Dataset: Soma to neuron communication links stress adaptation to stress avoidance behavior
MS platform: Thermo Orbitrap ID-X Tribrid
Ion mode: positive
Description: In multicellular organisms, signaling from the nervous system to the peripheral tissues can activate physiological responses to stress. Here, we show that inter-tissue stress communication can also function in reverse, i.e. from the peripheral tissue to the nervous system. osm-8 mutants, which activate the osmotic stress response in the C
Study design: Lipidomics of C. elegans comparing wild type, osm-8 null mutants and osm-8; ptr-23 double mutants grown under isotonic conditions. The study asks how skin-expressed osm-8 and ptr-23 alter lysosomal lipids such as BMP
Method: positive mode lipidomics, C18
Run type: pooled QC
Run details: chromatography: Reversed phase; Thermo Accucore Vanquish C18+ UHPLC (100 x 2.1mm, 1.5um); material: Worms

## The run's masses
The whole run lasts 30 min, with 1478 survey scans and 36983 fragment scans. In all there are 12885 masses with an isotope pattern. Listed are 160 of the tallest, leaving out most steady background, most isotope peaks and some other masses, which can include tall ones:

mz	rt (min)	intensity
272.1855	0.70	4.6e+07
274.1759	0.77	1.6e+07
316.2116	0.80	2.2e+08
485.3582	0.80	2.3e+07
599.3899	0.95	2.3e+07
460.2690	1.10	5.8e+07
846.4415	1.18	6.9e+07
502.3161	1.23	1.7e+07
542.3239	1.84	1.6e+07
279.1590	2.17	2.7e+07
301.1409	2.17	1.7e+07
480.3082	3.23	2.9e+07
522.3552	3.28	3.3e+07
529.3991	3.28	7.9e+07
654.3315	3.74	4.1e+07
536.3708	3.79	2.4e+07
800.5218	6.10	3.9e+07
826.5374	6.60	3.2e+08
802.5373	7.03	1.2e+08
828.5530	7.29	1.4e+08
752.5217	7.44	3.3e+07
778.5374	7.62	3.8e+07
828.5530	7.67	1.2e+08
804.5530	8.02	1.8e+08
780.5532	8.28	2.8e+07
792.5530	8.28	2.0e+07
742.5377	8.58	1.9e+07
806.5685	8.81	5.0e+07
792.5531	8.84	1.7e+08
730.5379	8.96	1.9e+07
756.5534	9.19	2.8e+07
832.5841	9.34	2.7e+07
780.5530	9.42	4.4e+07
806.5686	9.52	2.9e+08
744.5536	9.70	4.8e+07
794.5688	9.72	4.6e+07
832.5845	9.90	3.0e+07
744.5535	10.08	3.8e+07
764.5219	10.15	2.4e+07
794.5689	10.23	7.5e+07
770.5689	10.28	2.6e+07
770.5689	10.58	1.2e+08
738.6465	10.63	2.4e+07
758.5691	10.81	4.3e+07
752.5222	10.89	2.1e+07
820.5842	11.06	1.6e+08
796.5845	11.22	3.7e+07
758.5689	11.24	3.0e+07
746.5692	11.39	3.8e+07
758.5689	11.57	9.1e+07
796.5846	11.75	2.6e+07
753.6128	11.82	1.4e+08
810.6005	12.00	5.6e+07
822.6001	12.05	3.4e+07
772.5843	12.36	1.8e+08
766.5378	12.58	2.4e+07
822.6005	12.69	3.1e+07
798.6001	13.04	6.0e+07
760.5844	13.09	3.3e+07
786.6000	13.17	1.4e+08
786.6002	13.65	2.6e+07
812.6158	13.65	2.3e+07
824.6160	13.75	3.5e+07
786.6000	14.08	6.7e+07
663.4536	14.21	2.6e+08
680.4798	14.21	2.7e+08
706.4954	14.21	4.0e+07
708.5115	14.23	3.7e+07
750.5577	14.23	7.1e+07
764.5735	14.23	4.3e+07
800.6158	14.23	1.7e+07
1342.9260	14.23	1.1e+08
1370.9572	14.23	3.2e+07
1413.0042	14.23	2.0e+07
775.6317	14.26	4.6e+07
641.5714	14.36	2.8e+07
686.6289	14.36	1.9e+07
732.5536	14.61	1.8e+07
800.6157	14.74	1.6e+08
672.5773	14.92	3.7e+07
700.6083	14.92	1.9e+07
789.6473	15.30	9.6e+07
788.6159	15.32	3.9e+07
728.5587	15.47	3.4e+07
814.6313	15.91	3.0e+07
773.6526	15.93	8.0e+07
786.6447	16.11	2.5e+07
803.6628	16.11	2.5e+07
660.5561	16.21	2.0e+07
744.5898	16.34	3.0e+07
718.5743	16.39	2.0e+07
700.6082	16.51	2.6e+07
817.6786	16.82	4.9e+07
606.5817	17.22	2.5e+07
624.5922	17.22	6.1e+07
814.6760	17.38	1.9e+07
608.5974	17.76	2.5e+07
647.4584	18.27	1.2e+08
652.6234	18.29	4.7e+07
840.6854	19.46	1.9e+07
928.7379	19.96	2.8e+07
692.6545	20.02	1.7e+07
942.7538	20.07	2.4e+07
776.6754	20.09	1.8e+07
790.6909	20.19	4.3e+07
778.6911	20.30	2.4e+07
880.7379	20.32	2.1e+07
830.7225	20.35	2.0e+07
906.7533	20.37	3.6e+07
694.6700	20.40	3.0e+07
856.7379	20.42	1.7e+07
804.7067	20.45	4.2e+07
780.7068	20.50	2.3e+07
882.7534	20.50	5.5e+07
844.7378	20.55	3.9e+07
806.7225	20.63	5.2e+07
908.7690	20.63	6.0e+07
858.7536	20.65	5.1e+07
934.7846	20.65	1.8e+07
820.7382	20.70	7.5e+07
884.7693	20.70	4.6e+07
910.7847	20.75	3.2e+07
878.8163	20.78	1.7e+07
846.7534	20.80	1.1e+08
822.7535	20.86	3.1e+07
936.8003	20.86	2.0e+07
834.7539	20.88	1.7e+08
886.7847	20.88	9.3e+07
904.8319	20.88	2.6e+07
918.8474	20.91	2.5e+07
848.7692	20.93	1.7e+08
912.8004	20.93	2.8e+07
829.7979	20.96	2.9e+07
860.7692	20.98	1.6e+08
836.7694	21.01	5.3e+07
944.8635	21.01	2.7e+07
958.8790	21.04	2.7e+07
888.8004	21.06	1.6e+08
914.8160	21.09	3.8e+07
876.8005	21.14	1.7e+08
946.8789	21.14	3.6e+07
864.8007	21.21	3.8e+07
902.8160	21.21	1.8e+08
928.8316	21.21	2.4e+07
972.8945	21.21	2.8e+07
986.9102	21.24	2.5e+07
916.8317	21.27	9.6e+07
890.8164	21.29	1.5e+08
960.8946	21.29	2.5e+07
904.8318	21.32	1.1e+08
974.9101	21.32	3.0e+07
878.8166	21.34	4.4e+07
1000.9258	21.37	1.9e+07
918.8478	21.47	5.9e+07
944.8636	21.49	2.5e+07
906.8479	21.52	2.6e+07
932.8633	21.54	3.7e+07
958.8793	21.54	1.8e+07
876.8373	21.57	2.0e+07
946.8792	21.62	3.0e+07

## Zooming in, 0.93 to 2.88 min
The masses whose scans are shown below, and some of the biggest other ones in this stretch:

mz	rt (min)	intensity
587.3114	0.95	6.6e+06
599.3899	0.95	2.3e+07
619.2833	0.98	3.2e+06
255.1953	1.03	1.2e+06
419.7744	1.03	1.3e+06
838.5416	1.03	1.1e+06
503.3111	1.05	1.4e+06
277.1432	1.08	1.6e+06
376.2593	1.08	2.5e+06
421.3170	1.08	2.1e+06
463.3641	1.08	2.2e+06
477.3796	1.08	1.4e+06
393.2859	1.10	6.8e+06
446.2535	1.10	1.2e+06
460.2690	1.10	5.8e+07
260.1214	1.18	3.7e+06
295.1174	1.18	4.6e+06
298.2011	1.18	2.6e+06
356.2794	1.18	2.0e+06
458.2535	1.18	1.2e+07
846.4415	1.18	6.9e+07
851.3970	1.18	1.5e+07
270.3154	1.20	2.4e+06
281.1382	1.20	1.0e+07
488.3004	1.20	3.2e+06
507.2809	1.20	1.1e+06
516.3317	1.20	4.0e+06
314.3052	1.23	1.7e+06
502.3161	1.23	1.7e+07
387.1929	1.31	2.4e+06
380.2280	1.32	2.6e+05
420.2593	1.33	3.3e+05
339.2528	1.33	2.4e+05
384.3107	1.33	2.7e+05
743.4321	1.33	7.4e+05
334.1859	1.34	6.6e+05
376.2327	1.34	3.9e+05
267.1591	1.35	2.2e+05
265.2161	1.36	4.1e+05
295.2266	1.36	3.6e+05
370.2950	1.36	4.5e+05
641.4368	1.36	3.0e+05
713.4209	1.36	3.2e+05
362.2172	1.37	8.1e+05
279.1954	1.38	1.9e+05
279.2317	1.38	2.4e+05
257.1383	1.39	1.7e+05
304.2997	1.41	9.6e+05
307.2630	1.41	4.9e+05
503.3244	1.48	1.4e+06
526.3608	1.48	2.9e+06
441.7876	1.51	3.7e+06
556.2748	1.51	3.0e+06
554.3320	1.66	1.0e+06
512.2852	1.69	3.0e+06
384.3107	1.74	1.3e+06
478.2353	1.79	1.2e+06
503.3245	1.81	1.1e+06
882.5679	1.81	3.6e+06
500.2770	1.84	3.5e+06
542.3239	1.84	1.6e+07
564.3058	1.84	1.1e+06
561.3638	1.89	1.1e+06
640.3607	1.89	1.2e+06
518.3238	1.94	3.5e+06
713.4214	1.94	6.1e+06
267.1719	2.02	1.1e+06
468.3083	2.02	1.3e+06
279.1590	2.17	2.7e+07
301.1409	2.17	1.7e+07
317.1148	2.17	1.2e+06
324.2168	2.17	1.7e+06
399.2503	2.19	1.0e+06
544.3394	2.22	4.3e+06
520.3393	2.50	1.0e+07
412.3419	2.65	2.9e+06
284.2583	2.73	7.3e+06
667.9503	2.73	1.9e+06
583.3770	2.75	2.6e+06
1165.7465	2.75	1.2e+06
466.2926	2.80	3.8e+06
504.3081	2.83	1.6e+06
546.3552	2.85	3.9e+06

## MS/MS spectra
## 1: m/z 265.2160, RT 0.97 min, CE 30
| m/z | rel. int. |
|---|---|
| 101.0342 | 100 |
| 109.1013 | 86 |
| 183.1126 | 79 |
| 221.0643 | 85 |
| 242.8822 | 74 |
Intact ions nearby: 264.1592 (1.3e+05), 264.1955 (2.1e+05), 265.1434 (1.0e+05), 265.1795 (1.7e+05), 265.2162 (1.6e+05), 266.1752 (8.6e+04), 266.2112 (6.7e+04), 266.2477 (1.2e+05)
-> Ion formula probably C17H29O2+. A better scan would help confirm this. The spectrum may be mixed.

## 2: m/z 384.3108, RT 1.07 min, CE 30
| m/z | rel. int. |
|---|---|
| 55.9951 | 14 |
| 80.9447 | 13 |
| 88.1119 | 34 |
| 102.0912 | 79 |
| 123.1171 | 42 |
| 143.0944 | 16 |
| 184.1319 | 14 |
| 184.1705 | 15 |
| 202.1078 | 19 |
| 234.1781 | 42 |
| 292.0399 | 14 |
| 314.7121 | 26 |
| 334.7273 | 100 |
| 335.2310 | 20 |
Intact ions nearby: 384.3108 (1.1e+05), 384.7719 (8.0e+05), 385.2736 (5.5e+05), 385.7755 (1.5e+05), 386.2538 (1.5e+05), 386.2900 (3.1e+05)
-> Ion formula probably C22H42NO4+. A better scan would help confirm this. The spectrum may be mixed.

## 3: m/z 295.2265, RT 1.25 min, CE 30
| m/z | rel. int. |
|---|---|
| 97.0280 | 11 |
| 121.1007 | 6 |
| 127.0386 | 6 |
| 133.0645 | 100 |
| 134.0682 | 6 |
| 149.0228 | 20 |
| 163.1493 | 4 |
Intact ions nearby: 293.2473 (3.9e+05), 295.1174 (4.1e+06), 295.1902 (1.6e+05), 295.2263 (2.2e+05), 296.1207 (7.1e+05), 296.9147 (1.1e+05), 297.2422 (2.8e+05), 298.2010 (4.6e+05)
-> Likely formula C18H30O3 ([M+H]+, ion C18H31O3+). (p = 0.85) The spectrum may be mixed.
Fragment ions:
  m/z 133.0645 C9H9O+
  m/z 127.0386 C6H7O3+
  m/z 121.1007 C9H13+
  m/z 97.0280 C5H5O2+

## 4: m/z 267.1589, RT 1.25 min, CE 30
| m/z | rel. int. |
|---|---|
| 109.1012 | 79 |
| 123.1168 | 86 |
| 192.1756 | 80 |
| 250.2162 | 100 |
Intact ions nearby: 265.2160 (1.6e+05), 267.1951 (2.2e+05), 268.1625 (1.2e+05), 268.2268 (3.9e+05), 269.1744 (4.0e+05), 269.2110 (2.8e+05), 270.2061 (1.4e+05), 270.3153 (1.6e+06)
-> Ion formula probably C15H23O4+.

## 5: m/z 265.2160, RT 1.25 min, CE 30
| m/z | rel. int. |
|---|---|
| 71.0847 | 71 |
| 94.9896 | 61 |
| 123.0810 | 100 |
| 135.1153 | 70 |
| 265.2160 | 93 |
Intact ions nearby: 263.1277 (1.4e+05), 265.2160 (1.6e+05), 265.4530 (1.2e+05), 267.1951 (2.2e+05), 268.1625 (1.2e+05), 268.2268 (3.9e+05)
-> Ion formula probably C17H29O2+. A better scan would help confirm this. (p = 0.88).
Fragment ions:
  m/z 265.2160 precursor
  m/z 123.0810 C8H11O+
  m/z 71.0847 C5H11+

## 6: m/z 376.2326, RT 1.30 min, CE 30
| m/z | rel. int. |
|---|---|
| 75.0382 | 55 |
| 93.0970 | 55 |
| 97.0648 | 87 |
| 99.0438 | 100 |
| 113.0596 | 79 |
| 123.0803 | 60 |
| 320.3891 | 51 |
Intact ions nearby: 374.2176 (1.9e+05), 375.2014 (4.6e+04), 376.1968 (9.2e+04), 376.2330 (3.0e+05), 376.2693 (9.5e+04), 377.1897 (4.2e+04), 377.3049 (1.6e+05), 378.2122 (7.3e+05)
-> Ion formula probably C18H34NO7+. A better scan would help confirm this. (p = 0.86).
Fragment ions:
  m/z 123.0803 C8H11O+
  m/z 113.0596 C6H9O2+
  m/z 99.0438 C5H7O2+
  m/z 97.0648 C6H9O+

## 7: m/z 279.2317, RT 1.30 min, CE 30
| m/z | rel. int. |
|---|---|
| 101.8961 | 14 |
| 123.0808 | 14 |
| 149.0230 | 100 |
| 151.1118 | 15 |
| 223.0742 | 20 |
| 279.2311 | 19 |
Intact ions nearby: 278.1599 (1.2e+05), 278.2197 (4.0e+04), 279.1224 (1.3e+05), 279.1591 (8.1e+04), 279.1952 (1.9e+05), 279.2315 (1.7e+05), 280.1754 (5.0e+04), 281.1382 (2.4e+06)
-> The ion is C18H31O2+. This ion alone may not settle the call. Some main peaks are unassigned, so the spectrum may be mixed. The spectrum may be mixed.

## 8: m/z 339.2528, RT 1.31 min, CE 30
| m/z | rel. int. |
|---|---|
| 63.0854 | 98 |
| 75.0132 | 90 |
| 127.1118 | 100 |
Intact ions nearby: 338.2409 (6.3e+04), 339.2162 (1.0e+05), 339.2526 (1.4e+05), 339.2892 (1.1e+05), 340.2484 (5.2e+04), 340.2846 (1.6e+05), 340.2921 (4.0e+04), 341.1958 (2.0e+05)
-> Ion formula probably C20H35O4+. The spectrum may be mixed.

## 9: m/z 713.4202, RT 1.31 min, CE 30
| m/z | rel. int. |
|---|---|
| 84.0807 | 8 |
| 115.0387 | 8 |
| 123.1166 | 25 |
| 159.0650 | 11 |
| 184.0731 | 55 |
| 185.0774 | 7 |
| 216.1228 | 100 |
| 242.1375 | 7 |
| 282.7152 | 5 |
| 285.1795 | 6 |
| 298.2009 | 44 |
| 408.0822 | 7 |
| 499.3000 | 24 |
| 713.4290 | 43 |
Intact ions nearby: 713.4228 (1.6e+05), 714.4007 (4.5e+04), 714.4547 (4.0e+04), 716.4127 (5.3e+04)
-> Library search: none. No formula scored well. Small ions: 159.0650 C7H11O4+, 123.1166 C9H15+, 115.0387 C5H7O3+, 84.0807 C5H10N+.

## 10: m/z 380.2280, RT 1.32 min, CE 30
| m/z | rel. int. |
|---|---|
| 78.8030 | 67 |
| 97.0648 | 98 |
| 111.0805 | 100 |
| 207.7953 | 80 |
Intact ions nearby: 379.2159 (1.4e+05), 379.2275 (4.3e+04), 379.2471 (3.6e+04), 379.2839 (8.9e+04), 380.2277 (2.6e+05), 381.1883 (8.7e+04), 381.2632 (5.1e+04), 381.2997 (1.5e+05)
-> Ion formula probably C17H34NO8+. This ion alone may not settle the call. (p = 0.71).
Fragment ions:
  m/z 111.0805 C7H11O+
  m/z 97.0648 C6H9O+

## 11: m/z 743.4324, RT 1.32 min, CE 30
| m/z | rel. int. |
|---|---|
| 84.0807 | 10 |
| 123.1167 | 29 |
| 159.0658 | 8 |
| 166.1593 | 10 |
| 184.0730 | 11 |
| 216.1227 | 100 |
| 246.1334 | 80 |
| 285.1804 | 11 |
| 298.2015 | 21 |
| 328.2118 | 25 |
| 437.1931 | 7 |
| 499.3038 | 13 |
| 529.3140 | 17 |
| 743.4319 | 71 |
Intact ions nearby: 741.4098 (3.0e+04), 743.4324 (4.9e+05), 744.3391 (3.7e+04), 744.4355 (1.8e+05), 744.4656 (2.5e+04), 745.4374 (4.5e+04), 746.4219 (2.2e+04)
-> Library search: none. No formula scored well. Small ions: 159.0658 C8H7N4+, 123.1167 C9H15+, 84.0807 C5H10N+.

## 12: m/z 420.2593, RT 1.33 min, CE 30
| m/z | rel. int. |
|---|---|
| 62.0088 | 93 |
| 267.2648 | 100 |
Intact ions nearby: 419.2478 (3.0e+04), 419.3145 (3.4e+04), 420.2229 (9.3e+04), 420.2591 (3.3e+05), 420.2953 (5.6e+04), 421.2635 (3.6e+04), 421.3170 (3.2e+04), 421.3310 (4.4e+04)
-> Ion formula probably C20H38NO8+. A better scan would help confirm this. Some main peaks are unassigned, so the spectrum may be mixed.

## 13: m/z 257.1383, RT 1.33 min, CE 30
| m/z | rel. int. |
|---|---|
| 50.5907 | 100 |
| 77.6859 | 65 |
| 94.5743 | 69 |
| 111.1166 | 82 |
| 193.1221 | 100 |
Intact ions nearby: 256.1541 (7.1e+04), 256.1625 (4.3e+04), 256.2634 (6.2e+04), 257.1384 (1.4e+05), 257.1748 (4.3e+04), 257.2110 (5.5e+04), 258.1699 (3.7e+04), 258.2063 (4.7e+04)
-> The ion is C13H21O5+. This ion alone may not settle the call. The spectrum may be mixed.

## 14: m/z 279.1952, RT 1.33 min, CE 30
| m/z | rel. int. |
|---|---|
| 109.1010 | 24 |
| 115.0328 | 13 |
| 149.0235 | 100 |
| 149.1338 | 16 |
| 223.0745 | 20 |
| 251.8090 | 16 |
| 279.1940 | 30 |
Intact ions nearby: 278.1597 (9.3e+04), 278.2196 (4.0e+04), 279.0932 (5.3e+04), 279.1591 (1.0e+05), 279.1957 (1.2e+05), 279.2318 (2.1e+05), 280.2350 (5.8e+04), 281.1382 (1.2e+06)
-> Ion formula probably C17H27O3+. The spectrum may be mixed.

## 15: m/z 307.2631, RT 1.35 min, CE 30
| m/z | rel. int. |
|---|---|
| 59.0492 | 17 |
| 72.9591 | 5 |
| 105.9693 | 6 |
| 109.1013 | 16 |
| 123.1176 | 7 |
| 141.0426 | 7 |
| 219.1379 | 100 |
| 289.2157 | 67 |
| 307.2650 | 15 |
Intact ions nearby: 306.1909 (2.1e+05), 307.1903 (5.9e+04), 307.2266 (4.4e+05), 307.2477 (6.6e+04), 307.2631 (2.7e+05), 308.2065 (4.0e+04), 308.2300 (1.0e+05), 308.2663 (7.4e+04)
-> The ion is C20H35O2+. A better scan would help confirm this. Some main peaks are unassigned, so the spectrum may be mixed. The spectrum may be mixed.

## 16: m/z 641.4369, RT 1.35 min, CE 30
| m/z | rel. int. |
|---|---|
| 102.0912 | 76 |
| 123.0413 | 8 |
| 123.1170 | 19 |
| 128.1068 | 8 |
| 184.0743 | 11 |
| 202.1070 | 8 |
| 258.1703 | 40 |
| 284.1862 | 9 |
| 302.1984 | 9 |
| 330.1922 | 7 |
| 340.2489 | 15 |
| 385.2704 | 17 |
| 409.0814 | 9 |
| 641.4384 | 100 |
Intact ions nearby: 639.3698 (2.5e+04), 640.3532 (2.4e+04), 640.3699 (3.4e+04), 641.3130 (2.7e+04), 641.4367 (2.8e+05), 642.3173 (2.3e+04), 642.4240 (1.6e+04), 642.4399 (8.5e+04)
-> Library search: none. No formula scored well. Small ions: 128.1068 C7H14NO+, 123.1170 C9H15+, 102.0912 C5H12NO+.

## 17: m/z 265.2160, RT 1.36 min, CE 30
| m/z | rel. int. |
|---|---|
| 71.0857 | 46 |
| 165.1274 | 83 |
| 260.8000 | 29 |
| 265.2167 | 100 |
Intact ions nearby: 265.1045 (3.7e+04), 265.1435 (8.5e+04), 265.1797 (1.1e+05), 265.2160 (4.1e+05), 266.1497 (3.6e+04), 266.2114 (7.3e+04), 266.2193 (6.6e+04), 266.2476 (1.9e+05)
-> The ion is C17H29O2+. (p = 0.90).
Fragment ions:
  m/z 265.2167 precursor
  m/z 165.1274 C11H17O+
  m/z 71.0857 C5H11+

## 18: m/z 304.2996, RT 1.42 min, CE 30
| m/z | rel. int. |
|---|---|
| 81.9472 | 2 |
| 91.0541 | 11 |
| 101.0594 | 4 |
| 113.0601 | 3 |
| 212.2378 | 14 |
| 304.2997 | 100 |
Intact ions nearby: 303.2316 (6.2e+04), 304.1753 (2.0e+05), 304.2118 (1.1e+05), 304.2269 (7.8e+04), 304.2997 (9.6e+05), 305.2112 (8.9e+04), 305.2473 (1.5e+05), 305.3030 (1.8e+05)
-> The ion is C21H38N+. (p = 1.00).
Fragment ions:
  m/z 304.2997 precursor
  m/z 212.2378 C14H30N+
  m/z 91.0541 C7H7+

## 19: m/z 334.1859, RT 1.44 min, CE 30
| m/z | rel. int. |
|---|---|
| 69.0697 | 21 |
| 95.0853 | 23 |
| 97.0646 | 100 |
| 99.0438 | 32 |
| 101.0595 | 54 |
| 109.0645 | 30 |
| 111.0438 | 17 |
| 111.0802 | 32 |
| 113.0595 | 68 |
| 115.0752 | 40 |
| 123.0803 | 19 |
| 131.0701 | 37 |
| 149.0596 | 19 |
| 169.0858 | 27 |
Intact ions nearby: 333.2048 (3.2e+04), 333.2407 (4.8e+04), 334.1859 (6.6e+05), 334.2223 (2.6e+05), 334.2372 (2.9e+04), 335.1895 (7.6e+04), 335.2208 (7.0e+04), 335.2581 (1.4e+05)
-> The ion is C15H28NO7+. (p = 0.98).
Fragment ions:
  m/z 169.0858 C9H13O3+
  m/z 149.0596 C9H9O2+
  m/z 131.0701 C6H11O3+
  m/z 123.0803 C8H11O+
  m/z 115.0752 C6H11O2+
  m/z 113.0595 C6H9O2+
  m/z 111.0802 C7H11O+
  m/z 111.0438 C6H7O2+
  m/z 109.0645 C7H9O+
  m/z 101.0595 C5H9O2+
  m/z 99.0438 C5H7O2+
  m/z 97.0646 C6H9O+
  m/z 95.0853 C7H11+
  m/z 69.0697 C5H9+

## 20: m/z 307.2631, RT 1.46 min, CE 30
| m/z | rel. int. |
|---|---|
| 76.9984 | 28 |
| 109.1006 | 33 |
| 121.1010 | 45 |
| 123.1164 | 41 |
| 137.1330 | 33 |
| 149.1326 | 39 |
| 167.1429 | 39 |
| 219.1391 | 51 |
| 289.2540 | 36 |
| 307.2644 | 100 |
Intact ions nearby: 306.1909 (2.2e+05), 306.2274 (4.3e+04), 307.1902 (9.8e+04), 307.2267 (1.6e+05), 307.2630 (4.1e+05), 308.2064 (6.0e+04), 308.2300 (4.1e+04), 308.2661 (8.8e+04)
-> The ion is C20H35O2+. (p = 0.99).
Possible structures (probability):
  Incensole, CC1=CCC2(C(C)C)CCC(C)(O2)C(O)CCC(C)=CCC1 as [M+H]+: 0.10
  7-Labdene-13,14,15-triol, CC1=CCC2C(C)(C)CCCC2(C)C1CCC(C)(O)C(O)CO as [M+H-H2O]+: 0.05
  C=C1CCC2C(C)(C)CCCC2(C)C1CCC(C)CC(=O)O as [M+H]+: 0.04
  something else: 0.81
Fragment ions:
  m/z 307.2644 precursor
  m/z 167.1429 C11H19O+
  m/z 149.1326 C11H17+
  m/z 137.1330 C10H17+
  m/z 123.1164 C9H15+
  m/z 121.1010 C9H13+
  m/z 109.1006 C8H13+

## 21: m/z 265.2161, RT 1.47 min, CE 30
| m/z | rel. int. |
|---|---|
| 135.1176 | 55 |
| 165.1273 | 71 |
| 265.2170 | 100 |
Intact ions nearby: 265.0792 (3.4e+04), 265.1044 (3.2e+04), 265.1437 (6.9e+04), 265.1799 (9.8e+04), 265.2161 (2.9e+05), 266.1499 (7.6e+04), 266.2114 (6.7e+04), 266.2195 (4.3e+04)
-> The ion is C17H29O2+. (p = 0.96).
Fragment ions:
  m/z 265.2170 precursor
  m/z 165.1273 C11H17O+

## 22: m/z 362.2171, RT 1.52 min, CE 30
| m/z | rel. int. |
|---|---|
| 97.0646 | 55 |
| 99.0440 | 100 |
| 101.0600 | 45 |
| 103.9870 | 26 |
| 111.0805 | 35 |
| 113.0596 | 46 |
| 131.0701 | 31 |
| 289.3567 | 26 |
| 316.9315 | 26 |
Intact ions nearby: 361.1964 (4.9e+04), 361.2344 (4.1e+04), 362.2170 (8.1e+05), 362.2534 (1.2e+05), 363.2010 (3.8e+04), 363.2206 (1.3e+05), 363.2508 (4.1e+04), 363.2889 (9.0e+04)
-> The ion is C17H32NO7+. (p = 0.97).
Possible structures for C17H28O7 [M+NH4]+ (probability):
  [6-oxo-6-(2-prop-2-enoyloxyethoxy)hexyl] 6-hydroxyhexanoate, C=CC(=O)OCCOC(=O)CCCCCOC(=O)CCCCCO: 0.11
  C=CC(=O)OCCCOC(C1COC(C)(C)O1)C1COC(C)(C)O1: 0.04
  something else: 0.85
Fragment ions:
  m/z 131.0701 C6H11O3+
  m/z 113.0596 C6H9O2+
  m/z 111.0805 C7H11O+
  m/z 101.0600 C5H9O2+
  m/z 99.0440 C5H7O2+
  m/z 97.0646 C6H9O+

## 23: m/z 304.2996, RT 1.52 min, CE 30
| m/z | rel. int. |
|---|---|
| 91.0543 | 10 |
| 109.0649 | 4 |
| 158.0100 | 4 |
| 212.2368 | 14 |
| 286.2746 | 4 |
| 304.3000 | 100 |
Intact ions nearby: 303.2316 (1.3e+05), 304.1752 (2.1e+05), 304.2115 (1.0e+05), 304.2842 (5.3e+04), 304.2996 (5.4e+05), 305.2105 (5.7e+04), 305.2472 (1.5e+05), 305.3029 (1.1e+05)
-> The ion is C21H38N+. (p = 1.00).
Fragment ions:
  m/z 304.3000 precursor
  m/z 212.2368 C14H30N+
  m/z 91.0543 C7H7+

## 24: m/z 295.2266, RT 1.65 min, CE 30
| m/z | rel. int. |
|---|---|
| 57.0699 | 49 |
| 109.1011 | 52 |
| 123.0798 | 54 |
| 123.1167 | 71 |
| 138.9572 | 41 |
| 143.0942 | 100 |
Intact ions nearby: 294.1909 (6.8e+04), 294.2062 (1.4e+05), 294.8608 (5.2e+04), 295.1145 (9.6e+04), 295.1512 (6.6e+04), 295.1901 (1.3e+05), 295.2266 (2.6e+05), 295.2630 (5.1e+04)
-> Ion formula probably C18H31O3+. (p = 0.71) The spectrum may be mixed.
Fragment ions:
  m/z 123.1167 C9H15+
  m/z 123.0798 C8H11O+
  m/z 109.1011 C8H13+
  m/z 57.0699 C4H9+

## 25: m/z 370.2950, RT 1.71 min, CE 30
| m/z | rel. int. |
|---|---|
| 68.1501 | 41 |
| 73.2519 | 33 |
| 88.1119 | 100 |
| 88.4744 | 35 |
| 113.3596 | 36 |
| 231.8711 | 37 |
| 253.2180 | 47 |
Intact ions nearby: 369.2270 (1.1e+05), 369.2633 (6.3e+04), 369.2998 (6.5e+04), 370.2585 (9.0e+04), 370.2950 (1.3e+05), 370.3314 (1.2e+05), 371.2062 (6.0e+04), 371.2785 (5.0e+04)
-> Ion formula probably C21H40NO4+. Some main peaks are unassigned, so the spectrum may be mixed. The spectrum may be mixed.

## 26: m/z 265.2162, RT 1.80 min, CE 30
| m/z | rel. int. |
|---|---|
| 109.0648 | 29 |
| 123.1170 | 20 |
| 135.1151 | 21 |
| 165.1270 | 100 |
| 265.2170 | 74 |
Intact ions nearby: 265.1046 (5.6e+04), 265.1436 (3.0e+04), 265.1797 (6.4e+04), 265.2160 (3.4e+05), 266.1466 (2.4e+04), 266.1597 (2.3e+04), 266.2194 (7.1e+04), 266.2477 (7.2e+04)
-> The ion is C17H29O2+. (p = 0.96).
Possible structures for C17H28O2 [M+H]+ (probability):
  CC(=O)OC1CC23CC(C1C)C(C)(C)C2CCC3C: 0.07
  CC(C)=C1CC2(C)C(C)C(=O)C1CC2C(C)CCO: 0.05
  something else: 0.88
Fragment ions:
  m/z 265.2170 precursor
  m/z 165.1270 C11H17O+
  m/z 123.1170 C9H15+
  m/z 109.0648 C7H9O+

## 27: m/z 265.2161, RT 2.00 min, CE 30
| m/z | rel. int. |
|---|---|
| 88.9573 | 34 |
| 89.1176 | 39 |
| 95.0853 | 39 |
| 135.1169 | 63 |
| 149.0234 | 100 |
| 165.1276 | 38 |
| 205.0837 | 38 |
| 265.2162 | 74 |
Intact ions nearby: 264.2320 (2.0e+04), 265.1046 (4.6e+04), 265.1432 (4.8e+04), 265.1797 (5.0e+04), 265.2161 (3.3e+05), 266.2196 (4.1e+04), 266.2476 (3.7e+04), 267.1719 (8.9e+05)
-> Ion formula probably C17H29O2+. A better scan would help confirm this.

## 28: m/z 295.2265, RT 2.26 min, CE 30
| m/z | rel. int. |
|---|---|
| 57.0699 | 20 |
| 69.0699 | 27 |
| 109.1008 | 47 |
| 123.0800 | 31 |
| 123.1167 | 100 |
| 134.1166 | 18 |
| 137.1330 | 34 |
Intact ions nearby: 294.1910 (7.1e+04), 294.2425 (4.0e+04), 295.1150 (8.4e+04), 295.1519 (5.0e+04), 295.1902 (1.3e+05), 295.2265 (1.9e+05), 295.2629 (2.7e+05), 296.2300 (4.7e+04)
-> The ion is C18H31O3+. (p = 0.96).
Fragment ions:
  m/z 137.1330 C10H17+
  m/z 123.1167 C9H15+
  m/z 123.0800 C8H11O+
  m/z 109.1008 C8H13+
  m/z 69.0699 C5H9+
  m/z 57.0699 C4H9+

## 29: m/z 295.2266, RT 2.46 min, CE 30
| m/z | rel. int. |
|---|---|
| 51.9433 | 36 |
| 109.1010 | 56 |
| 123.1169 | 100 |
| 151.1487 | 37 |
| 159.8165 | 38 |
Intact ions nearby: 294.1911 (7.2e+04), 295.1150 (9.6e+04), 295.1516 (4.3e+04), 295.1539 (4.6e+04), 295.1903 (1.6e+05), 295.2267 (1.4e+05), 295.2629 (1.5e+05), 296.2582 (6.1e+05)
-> The ion is C18H31O3+. (p = 0.92).
Fragment ions:
  m/z 151.1487 C11H19+
  m/z 123.1169 C9H15+
  m/z 109.1010 C8H13+

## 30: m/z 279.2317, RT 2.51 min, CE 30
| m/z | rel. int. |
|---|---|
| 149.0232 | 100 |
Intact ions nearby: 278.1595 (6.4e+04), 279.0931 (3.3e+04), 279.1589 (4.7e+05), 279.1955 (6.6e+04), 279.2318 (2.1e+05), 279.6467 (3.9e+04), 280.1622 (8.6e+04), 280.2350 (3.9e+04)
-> The ion is C18H31O2+. A better scan would help confirm this. Some main peaks are unassigned, so the spectrum may be mixed. The spectrum may be mixed.

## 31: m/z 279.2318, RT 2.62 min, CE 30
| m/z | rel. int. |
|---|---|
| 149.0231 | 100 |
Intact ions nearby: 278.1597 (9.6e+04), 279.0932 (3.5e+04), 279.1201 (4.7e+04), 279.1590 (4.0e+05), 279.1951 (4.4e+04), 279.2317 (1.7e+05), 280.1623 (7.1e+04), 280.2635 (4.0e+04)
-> The ion is C18H31O2+. A better scan would help confirm this. Some main peaks are unassigned, so the spectrum may be mixed. The spectrum may be mixed.

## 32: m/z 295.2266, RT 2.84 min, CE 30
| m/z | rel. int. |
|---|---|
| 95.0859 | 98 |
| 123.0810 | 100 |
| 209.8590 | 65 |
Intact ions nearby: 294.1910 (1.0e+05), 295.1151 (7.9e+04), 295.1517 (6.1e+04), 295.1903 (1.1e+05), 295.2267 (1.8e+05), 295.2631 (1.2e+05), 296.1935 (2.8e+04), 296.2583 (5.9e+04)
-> Ion formula probably C18H31O3+. (p = 0.72) The spectrum may be mixed.
Fragment ions:
  m/z 123.0810 C8H11O+
  m/z 95.0859 C7H11+

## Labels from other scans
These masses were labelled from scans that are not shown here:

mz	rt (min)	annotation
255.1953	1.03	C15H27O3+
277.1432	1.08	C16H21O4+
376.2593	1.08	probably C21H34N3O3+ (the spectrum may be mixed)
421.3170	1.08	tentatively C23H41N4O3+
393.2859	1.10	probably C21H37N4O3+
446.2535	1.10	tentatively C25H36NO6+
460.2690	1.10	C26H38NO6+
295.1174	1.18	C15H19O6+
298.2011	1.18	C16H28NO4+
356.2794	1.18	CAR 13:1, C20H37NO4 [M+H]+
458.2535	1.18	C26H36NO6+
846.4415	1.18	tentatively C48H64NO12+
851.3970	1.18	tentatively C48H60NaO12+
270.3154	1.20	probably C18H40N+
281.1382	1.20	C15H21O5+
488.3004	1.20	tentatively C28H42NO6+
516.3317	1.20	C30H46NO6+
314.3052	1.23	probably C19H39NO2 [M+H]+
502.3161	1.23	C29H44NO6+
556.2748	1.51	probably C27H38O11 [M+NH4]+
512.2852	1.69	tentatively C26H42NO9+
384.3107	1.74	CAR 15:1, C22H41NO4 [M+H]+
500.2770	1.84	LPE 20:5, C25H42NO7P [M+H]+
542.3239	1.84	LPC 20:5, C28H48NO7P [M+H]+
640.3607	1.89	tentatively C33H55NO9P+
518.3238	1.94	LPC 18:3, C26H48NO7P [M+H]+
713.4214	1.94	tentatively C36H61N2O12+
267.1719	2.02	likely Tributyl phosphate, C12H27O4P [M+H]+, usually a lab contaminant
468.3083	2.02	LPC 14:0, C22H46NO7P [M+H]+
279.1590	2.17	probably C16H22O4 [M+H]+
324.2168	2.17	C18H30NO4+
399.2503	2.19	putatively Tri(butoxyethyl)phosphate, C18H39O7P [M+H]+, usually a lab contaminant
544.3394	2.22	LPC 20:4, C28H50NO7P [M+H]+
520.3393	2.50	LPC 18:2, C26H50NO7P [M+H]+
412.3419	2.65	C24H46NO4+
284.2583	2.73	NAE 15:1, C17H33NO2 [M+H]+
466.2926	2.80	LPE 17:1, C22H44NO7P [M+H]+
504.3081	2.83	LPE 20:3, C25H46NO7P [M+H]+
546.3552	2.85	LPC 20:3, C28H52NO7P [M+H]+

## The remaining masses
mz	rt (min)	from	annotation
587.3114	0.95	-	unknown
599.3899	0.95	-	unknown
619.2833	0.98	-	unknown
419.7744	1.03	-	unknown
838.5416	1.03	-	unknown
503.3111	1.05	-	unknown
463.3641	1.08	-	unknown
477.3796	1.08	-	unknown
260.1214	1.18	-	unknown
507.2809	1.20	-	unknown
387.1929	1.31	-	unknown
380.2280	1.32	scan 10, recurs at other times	tentatively C17H34NO8+ (perhaps background, or a peak's tail)
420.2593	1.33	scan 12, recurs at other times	tentatively C20H38NO8+ (the spectrum may be mixed) (perhaps background, or a peak's tail)
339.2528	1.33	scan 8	tentatively C20H35O4+ (the spectrum may be mixed)
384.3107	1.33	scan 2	tentatively C22H42NO4+ (the spectrum may be mixed)
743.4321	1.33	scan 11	unknown
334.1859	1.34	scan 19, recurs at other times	C15H28NO7+ (perhaps background, or a peak's tail)
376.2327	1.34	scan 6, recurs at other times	tentatively C18H34NO7+ (perhaps background, or a peak's tail)
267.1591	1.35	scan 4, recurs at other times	tentatively C15H23O4+ (perhaps background, or a peak's tail)
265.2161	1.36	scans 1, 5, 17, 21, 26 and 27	tentatively C17H29O2+ (the spectrum may be mixed)
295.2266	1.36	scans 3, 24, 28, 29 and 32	probably C18H30O3 [M+H]+ (the spectrum may be mixed)
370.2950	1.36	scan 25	tentatively C21H40NO4+ (the spectrum may be mixed)
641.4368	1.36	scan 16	unknown
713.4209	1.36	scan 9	unknown
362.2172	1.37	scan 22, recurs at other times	C17H32NO7+ (perhaps background, or a peak's tail)
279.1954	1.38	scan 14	tentatively C17H27O3+ (the spectrum may be mixed)
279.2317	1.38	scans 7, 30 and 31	probably C18H31O2+ (the spectrum may be mixed)
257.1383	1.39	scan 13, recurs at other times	probably C13H21O5+ (the spectrum may be mixed) (perhaps background, or a peak's tail)
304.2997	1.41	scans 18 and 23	C21H38N+
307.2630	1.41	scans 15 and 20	probably C20H35O2+ (the spectrum may be mixed)
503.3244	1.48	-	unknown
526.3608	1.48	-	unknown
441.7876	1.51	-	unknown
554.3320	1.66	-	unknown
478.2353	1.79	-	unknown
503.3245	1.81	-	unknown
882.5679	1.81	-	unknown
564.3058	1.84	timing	probably [M+Na]+ of the molecule that gives 542.3239 (LPC 20:5)
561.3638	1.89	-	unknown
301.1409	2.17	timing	probably [M+Na]+ of the molecule that gives 279.1590 (C16H22O4)
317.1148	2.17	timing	probably [M+K]+ of the molecule that gives 279.1590 (C16H22O4)
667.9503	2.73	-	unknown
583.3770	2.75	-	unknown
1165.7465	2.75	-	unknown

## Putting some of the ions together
- At 1.84 min, 2 masses probably come from one molecule, LPC 20:5 (C28H48NO7P): 542.3239 [M+H]+ and 564.3058 [M+Na]+.
- At 2.17 min, 3 masses probably come from one molecule, C16H22O4: 279.1590 [M+H]+, 301.1409 [M+Na]+ and 317.1148 [M+K]+.